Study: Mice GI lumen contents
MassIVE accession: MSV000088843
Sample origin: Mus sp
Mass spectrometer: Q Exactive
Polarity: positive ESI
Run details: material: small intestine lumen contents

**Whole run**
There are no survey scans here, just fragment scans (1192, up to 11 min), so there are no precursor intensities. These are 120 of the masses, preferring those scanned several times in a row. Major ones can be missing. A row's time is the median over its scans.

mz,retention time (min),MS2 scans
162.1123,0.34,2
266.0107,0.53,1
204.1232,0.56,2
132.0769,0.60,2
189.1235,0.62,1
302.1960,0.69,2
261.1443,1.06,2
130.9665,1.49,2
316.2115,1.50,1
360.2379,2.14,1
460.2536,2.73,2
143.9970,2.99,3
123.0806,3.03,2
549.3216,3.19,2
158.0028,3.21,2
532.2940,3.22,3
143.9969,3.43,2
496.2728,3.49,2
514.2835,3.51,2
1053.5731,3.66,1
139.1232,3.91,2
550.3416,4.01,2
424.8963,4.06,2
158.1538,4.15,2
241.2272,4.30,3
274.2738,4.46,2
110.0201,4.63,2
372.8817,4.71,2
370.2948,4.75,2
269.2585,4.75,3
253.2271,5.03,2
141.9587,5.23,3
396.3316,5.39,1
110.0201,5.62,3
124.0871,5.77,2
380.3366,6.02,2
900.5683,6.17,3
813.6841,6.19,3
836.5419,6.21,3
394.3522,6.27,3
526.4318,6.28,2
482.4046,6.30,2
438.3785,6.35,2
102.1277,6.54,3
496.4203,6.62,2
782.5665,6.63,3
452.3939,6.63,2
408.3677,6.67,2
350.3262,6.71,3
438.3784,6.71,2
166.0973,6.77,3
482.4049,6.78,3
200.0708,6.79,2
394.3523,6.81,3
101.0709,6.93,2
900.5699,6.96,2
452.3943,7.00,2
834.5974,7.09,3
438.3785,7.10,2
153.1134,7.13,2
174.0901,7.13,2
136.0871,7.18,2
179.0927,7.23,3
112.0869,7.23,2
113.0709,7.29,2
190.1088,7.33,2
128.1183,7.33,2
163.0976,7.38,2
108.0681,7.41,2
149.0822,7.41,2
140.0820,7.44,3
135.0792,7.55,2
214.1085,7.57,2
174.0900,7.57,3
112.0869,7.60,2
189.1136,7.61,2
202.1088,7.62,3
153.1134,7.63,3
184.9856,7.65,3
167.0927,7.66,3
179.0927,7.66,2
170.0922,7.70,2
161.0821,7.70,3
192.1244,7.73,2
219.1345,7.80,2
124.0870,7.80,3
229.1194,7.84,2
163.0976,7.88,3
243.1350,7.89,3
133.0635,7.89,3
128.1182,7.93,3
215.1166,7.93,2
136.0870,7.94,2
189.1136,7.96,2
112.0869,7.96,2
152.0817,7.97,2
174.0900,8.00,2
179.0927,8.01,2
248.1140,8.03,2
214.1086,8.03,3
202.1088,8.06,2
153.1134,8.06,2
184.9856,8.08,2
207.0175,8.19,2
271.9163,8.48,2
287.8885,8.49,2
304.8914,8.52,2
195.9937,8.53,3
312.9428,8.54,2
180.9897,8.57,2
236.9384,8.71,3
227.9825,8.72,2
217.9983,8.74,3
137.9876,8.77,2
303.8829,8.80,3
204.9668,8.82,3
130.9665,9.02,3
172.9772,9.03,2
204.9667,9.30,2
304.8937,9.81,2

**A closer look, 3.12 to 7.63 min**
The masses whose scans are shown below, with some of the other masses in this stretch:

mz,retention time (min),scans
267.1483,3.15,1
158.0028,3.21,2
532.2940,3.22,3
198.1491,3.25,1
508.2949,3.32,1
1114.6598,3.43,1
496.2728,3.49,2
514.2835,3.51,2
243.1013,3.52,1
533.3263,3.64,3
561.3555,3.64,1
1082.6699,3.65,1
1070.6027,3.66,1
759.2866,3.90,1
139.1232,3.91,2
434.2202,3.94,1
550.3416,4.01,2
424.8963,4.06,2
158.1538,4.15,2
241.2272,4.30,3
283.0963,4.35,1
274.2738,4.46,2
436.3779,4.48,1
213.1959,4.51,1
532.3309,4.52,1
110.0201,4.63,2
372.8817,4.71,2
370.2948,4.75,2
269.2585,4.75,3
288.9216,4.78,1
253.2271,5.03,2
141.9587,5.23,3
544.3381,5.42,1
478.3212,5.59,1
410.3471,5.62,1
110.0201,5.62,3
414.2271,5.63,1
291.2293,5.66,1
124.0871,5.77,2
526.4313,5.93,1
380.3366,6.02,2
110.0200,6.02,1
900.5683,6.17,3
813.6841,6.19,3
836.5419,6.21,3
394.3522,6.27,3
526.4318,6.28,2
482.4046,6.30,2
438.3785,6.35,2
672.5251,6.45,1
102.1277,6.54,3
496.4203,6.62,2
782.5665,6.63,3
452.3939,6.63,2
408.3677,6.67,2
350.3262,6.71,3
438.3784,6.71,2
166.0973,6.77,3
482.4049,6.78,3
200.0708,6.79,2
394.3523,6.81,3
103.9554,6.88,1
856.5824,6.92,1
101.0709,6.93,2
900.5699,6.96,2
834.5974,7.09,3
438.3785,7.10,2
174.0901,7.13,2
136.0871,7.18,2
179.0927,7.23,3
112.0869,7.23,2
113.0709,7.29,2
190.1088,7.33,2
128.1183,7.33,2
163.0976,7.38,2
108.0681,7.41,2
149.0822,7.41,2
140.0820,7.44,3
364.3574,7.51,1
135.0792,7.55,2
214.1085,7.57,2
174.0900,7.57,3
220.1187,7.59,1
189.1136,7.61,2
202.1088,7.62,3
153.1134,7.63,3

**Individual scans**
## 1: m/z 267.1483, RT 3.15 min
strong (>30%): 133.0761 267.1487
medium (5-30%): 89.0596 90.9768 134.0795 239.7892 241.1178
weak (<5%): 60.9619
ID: By mass alone: 133.0761 C8H9N2+, 89.0596 C4H9O2+. Candidate ion formulas, none certain: C9H23N4O3S+, score 0.29.

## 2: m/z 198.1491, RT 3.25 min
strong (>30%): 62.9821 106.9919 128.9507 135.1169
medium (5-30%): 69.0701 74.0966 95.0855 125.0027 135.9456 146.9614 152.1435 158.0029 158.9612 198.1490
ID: Tentative composition C11H20NO2+. A better scan would help confirm this. Some main peaks are unassigned, so the spectrum may be mixed.

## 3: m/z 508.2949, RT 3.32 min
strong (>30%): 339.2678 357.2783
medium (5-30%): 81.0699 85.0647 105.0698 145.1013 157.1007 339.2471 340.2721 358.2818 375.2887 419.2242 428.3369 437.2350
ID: By mass alone: 157.1007 C12H13+, 145.1013 C11H13+, 105.0698 C8H9+, 85.0647 C5H9O+, 81.0699 C6H9+.

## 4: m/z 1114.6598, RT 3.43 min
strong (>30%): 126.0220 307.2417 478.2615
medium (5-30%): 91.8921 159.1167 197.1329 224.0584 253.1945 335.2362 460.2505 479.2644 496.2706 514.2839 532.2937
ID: By mass alone: 159.1167 C12H15+.

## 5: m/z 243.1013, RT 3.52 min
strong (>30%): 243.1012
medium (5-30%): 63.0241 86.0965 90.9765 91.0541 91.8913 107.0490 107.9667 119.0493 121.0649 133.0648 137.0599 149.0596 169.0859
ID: By mass alone: 137.0599 C8H9O2+, 121.0649 C8H9O+, 107.0490 C7H7O+, 91.0541 C7H7+, 86.0965 C5H12N+.

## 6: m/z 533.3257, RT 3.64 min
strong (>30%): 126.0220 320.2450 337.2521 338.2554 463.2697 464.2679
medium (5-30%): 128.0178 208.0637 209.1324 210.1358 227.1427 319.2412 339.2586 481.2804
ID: Tentative composition C26H49N2O7S+. Estimated probability 0.83. Class: Steroids and steroid derivatives.
Fragment ions:
- 126.0220 C2H8NO3S+
- 208.0637 C7H14NO4S+
- 210.1358 C11H18N2O2+•
- 227.1427 C16H19O+
- 320.2450 C19H32N2O2+•
- 338.2554 C19H34N2O3+•
- 464.2679 C22H42NO7S+ (loss of C4H7N)

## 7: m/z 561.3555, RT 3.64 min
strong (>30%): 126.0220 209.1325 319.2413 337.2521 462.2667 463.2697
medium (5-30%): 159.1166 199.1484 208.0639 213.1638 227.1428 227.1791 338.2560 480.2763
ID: Likely formula C28H49NO7S ([M+NH4]+, ion C28H53N2O7S+). Estimated probability 0.75.
Fragment ions:
- 126.0220 C2H8NO3S+
- 159.1166 C12H15+
- 199.1484 C15H19+
- 208.0639 C7H14NO4S+
- 213.1638 C16H21+
- 227.1428 C16H19O+
- 227.1791 C17H23+
- 319.2413 C16H35N2O2S+
- 337.2521 C16H37N2O3S+
- 462.2667 C26H40NO4S+
- 480.2763 C26H42NO5S+

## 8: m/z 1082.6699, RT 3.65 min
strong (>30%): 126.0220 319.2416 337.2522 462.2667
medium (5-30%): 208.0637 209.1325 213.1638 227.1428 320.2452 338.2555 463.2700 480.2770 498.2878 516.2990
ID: Unknown.

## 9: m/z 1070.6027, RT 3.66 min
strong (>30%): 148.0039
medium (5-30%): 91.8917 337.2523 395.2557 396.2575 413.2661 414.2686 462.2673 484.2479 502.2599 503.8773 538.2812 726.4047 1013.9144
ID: Tentative composition C52H93N3NaO14S2+. Another ion of the same compound would help confirm this. Estimated probability 0.85.
Fragment ions:
- 148.0039 C2H7NNaO3S+

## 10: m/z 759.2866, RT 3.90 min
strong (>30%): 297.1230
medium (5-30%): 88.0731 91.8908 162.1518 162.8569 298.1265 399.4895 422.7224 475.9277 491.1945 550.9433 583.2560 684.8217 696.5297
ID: Likely formula C39H42N4O12 ([M+H]+, ion C39H43N4O12+). Estimated probability 0.82. Class: Tetrapyrroles and derivatives. A better scan would help confirm this.
Fragment ions:
- 297.1230 C17H17N2O3+
- 583.2560 C33H35N4O6+

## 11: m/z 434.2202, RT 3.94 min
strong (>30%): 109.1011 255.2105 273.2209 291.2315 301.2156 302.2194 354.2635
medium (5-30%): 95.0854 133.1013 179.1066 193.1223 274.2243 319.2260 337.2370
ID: Tentative composition C20H36NO7S+. Estimated probability 0.78.
Fragment ions:
- 95.0854 C7H11+
- 109.1011 C8H13+
- 133.1013 C10H13+
- 179.1066 C11H15O2+
- 193.1223 C12H17O2+
- 255.2105 C19H27+
- 273.2209 C19H29O+
- 291.2315 C19H31O2+
- 337.2370 C20H33O4+ (loss of H3NO3S)
- 354.2635 C20H36NO4+ (loss of SO3)

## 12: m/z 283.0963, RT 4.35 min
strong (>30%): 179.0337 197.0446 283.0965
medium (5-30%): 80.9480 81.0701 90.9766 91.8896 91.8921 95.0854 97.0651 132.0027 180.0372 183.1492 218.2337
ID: Likely formula C17H14O4 ([M+H]+, ion C17H15O4+).

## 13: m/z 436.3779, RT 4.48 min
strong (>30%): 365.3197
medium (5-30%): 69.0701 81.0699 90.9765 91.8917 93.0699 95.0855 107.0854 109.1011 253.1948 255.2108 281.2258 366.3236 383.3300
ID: Likely formula C27H46O3 ([M+NH4]+, ion C27H50NO3+). Estimated probability 0.76. Class: Steroids and steroid derivatives.
Fragment ions:
- 69.0701 C5H9+
- 81.0699 C6H9+
- 93.0699 C7H9+
- 95.0855 C7H11+
- 107.0854 C8H11+
- 109.1011 C8H13+
- 365.3197 C27H41+
- 383.3300 C27H43O+ (loss of 2 H2O + NH3)
Chance of each structure for C27H46O3 [M+NH4]+:
- CC(C)=CCCC(C)C1CCC2C3C(O)CC4CC(O)CCC4(C)C3CC(O)C12C, p=0.28
- not listed, p=0.72

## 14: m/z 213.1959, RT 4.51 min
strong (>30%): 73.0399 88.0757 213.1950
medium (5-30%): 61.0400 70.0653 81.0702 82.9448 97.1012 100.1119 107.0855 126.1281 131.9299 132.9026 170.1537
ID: Likely formula C12H24N2O ([M+H]+, ion C12H25N2O+). A better scan would help confirm this. Estimated probability 0.87.
Fragment ions:
- 70.0653 C4H8N+
- 73.0399 C2H5N2O+
- 81.0702 C6H9+
- 88.0757 C4H10NO+
- 97.1012 C7H13+
- 100.1119 C6H14N+
- 107.0855 C8H11+
- 126.1281 C8H16N+ (loss of C4H9NO)
- 170.1537 C10H20NO+ (loss of C2H5N)
- 213.1950 C12H25N2O+ precursor

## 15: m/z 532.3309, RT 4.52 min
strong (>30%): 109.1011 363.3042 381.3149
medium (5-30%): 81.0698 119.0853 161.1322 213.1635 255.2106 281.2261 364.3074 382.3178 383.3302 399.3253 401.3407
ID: By mass alone: 161.1322 C12H17+, 119.0853 C9H11+, 109.1011 C8H13+, 81.0698 C6H9+.

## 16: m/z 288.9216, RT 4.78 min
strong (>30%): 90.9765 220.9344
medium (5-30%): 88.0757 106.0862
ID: Reads as inorganic or metal-containing ion. Estimated probability 0.80.

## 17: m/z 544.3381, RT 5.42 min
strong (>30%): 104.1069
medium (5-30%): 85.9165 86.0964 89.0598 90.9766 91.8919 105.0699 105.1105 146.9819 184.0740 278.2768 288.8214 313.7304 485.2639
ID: Tentatively the lipid LPC 18:1 (C26H52NO7P, [M+Na]+). Estimated probability 0.63.
Fragment ions:
- 86.0964 C5H12N+
- 104.1069 C5H14NO+
- 105.0699 C8H9+
- 146.9819 C2H5NaO4P+
- 485.2639 C23H43NaO7P+ (loss of C3H9N)

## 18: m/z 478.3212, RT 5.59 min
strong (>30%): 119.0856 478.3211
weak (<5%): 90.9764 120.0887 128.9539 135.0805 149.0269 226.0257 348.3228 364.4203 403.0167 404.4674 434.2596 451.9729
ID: Tentative composition C33H40N3+. A better scan would help confirm this. Estimated probability 0.70.
Fragment ions:
- 119.0856 C9H11+
- 434.2596 C30H32N3+ (loss of C3H8)
- 478.3211 C33H40N3+ precursor

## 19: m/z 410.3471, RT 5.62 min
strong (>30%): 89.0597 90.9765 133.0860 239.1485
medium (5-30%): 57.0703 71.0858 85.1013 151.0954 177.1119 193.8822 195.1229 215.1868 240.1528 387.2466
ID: [M+NH4]+ of C21H44O6; a weak lead is 2-[2-[2-[2-(2-undecoxyethoxy)ethoxy]ethoxy]ethoxy]ethanol, CCCCCCCCCCCOCCOCCOCCOCCOCCO or something close to it. Estimated probability 0.55. Class: Organooxygen compounds.
Fragment ions:
- 57.0703 C4H9+
- 71.0858 C5H11+
- 85.1013 C6H13+
- 195.1229 C8H19O5+
- 239.1485 C10H23O6+

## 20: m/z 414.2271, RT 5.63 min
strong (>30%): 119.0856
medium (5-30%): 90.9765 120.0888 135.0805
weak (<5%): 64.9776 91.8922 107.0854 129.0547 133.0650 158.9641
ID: Likely formula C24H28O5 ([M+NH4]+, ion C24H32NO5+). Estimated probability 0.85.
Fragment ions:
- 119.0856 C9H11+
- 135.0805 C9H11O+

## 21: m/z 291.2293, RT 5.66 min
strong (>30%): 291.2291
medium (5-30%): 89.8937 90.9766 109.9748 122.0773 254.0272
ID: Ion formula C17H32NaO2+; adduct and structure open. Another ion of the same compound would help confirm this.

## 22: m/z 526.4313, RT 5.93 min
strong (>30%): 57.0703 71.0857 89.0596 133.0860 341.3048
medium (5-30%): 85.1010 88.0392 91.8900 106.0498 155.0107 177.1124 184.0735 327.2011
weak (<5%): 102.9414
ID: Tentative composition C27H60NO8+. Estimated probability 0.80.
Fragment ions:
- 57.0703 C4H9+
- 71.0857 C5H11+
- 85.1010 C6H13+
- 327.2011 C14H31O8+

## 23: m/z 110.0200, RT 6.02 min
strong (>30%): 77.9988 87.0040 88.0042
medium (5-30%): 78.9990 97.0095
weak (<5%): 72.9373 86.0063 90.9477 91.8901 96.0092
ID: Reads as inorganic or metal-containing ion. Estimated probability 0.91.

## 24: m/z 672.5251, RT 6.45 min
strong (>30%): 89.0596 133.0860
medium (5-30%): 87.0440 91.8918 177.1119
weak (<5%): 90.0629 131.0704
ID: Likely formula C34H70O11 ([M+NH4]+, ion C34H74NO11+). Estimated probability 0.90. Class: Organooxygen compounds.
Fragment ions:
- 87.0440 C4H7O2+
- 89.0596 C4H9O2+
- 133.0860 C6H13O3+
- 177.1119 C8H17O4+
Chance of each structure for C34H70O11 [M+NH4]+:
- CCCCCCCCCCCCCCOCCOCCOCCOCCOCCOCCOCCOCCOCCOCCO, p=0.28
- CCCCCCCCCCCCC(C)OCCOCCOCCOCCOCCOCCOCCOCCOCCOCCO (in silico), p=0.05
- not listed, p=0.67

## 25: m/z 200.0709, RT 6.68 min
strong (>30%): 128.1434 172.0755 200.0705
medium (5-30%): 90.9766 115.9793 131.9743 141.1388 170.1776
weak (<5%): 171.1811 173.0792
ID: Precursor loses CO to 172.0755.

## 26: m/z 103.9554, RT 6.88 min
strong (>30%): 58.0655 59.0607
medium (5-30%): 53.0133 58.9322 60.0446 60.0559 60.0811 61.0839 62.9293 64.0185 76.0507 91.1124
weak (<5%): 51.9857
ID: Not annotated.

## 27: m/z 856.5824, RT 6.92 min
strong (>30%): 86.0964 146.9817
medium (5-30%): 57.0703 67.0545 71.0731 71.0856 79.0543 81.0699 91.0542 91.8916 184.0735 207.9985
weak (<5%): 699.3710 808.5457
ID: Probably PC 40:6, C48H84NO8P, as [M+Na]+. Estimated probability 0.88.
Fragment ions:
- 57.0703 C4H9+
- 67.0545 C5H7+
- 71.0856 C5H11+
- 79.0543 C6H7+
- 81.0699 C6H9+
- 86.0964 C5H12N+
- 91.0542 C7H7+
- 146.9817 C2H5NaO4P+
- 207.9985 C3H8NNaO6P+

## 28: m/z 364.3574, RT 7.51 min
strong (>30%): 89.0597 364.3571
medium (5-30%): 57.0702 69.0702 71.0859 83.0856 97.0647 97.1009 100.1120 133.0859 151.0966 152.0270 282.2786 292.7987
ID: Ion formula C24H46NO+; adduct and structure open. A better scan would help confirm this.

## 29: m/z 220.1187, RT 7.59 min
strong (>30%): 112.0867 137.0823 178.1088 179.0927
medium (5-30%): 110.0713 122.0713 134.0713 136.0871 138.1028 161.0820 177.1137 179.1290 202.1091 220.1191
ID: Tentative composition C10H14N5O+. Estimated probability 0.69.
Fragment ions:
- 110.0713 C5H8N3+
- 112.0867 C5H10N3+
- 122.0713 C6H8N3+ (loss of C4H6N2O)
- 134.0713 C7H8N3+ (loss of C3H6N2O)
- 136.0871 C7H10N3+ (loss of C3H4N2O)
- 137.0823 C6H9N4+ (loss of C4H5NO)
- 138.1028 C7H12N3+ (loss of C3H2N2O)
- 161.0820 C8H9N4+ (loss of C2H5NO)
- 178.1088 C8H12N5+ (loss of C2H2O)
- 179.0927 C8H11N4O+ (loss of C2H3N)
- 202.1091 C10H12N5+ (loss of H2O)
- 220.1191 C10H14N5O+ precursor

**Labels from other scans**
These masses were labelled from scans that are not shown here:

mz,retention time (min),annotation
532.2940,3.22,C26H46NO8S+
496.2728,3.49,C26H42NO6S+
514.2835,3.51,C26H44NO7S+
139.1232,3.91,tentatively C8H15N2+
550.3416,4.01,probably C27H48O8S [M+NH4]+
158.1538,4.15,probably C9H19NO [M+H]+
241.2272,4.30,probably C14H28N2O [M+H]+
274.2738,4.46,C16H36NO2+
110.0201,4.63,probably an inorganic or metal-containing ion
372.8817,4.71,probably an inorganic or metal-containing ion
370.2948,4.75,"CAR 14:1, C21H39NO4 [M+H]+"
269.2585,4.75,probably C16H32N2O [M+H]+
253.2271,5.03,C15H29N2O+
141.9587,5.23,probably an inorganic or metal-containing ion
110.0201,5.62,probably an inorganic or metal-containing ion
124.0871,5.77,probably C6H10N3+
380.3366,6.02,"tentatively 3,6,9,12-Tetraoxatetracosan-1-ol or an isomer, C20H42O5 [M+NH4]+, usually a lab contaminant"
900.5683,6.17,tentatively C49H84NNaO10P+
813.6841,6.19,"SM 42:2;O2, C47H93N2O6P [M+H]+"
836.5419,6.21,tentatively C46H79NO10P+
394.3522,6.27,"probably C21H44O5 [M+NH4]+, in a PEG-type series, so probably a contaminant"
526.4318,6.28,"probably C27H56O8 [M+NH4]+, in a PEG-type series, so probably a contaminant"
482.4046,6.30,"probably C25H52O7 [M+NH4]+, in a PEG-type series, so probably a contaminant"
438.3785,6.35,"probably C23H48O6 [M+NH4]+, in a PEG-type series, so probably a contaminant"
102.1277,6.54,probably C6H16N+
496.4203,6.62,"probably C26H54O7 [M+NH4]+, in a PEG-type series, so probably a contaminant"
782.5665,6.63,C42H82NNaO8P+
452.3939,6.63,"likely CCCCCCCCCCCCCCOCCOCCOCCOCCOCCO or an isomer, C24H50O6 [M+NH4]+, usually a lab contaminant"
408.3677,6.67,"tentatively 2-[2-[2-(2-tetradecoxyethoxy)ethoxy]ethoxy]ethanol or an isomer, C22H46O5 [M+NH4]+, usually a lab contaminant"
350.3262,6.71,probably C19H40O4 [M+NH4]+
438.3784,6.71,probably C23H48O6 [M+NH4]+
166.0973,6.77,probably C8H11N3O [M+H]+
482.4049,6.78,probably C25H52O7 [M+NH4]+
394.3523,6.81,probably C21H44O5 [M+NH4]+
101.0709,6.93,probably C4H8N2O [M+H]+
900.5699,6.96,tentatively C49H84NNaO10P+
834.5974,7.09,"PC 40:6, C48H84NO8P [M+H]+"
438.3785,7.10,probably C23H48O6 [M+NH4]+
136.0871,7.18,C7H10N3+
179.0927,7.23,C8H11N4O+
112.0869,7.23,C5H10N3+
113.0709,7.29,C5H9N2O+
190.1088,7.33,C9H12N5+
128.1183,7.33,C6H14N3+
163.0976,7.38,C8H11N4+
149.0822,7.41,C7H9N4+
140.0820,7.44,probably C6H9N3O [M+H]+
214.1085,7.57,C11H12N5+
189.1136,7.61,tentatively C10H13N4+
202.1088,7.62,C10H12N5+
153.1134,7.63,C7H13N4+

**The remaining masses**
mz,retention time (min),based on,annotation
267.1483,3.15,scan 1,unlabelled
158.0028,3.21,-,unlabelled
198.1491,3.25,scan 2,tentatively C11H20NO2+ (the spectrum may be mixed)
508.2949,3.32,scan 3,unlabelled
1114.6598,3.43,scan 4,unlabelled
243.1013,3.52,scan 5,unlabelled
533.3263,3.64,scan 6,tentatively C26H49N2O7S+
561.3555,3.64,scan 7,probably C28H49NO7S [M+NH4]+
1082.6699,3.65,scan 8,unlabelled
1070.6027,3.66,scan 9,tentatively C52H93N3NaO14S2+
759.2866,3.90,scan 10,probably C39H42N4O12 [M+H]+
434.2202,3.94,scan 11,tentatively C20H36NO7S+
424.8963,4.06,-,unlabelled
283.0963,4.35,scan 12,probably C17H14O4 [M+H]+
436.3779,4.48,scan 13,probably C27H46O3 [M+NH4]+
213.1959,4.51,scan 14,probably C12H24N2O [M+H]+
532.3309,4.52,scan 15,unlabelled
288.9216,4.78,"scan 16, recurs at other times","probably an inorganic or metal-containing ion (perhaps background, or a peak's tail)"
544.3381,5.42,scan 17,"tentatively LPC 18:1, C26H52NO7P [M+Na]+"
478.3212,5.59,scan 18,tentatively C33H40N3+
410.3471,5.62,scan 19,"tentatively 2-[2-[2-[2-(2-undecoxyethoxy)ethoxy]ethoxy]ethoxy]ethanol or an isomer, C21H44O6 [M+NH4]+, usually a lab contaminant"
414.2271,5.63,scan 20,probably C24H28O5 [M+NH4]+
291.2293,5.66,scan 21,probably C17H32NaO2+
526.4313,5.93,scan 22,"tentatively C27H60NO8+, in a PEG-type series, so probably a contaminant"
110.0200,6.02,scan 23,probably an inorganic or metal-containing ion
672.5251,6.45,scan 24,"probably C34H70O11 [M+NH4]+, in a PEG-type series, so probably a contaminant"
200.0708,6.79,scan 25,unlabelled
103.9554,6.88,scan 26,unlabelled
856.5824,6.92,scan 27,"likely PC 40:6, C48H84NO8P [M+Na]+"
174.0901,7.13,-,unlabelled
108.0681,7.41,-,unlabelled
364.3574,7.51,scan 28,probably C24H46NO+
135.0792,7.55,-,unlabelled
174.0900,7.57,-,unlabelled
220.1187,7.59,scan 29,tentatively C10H14N5O+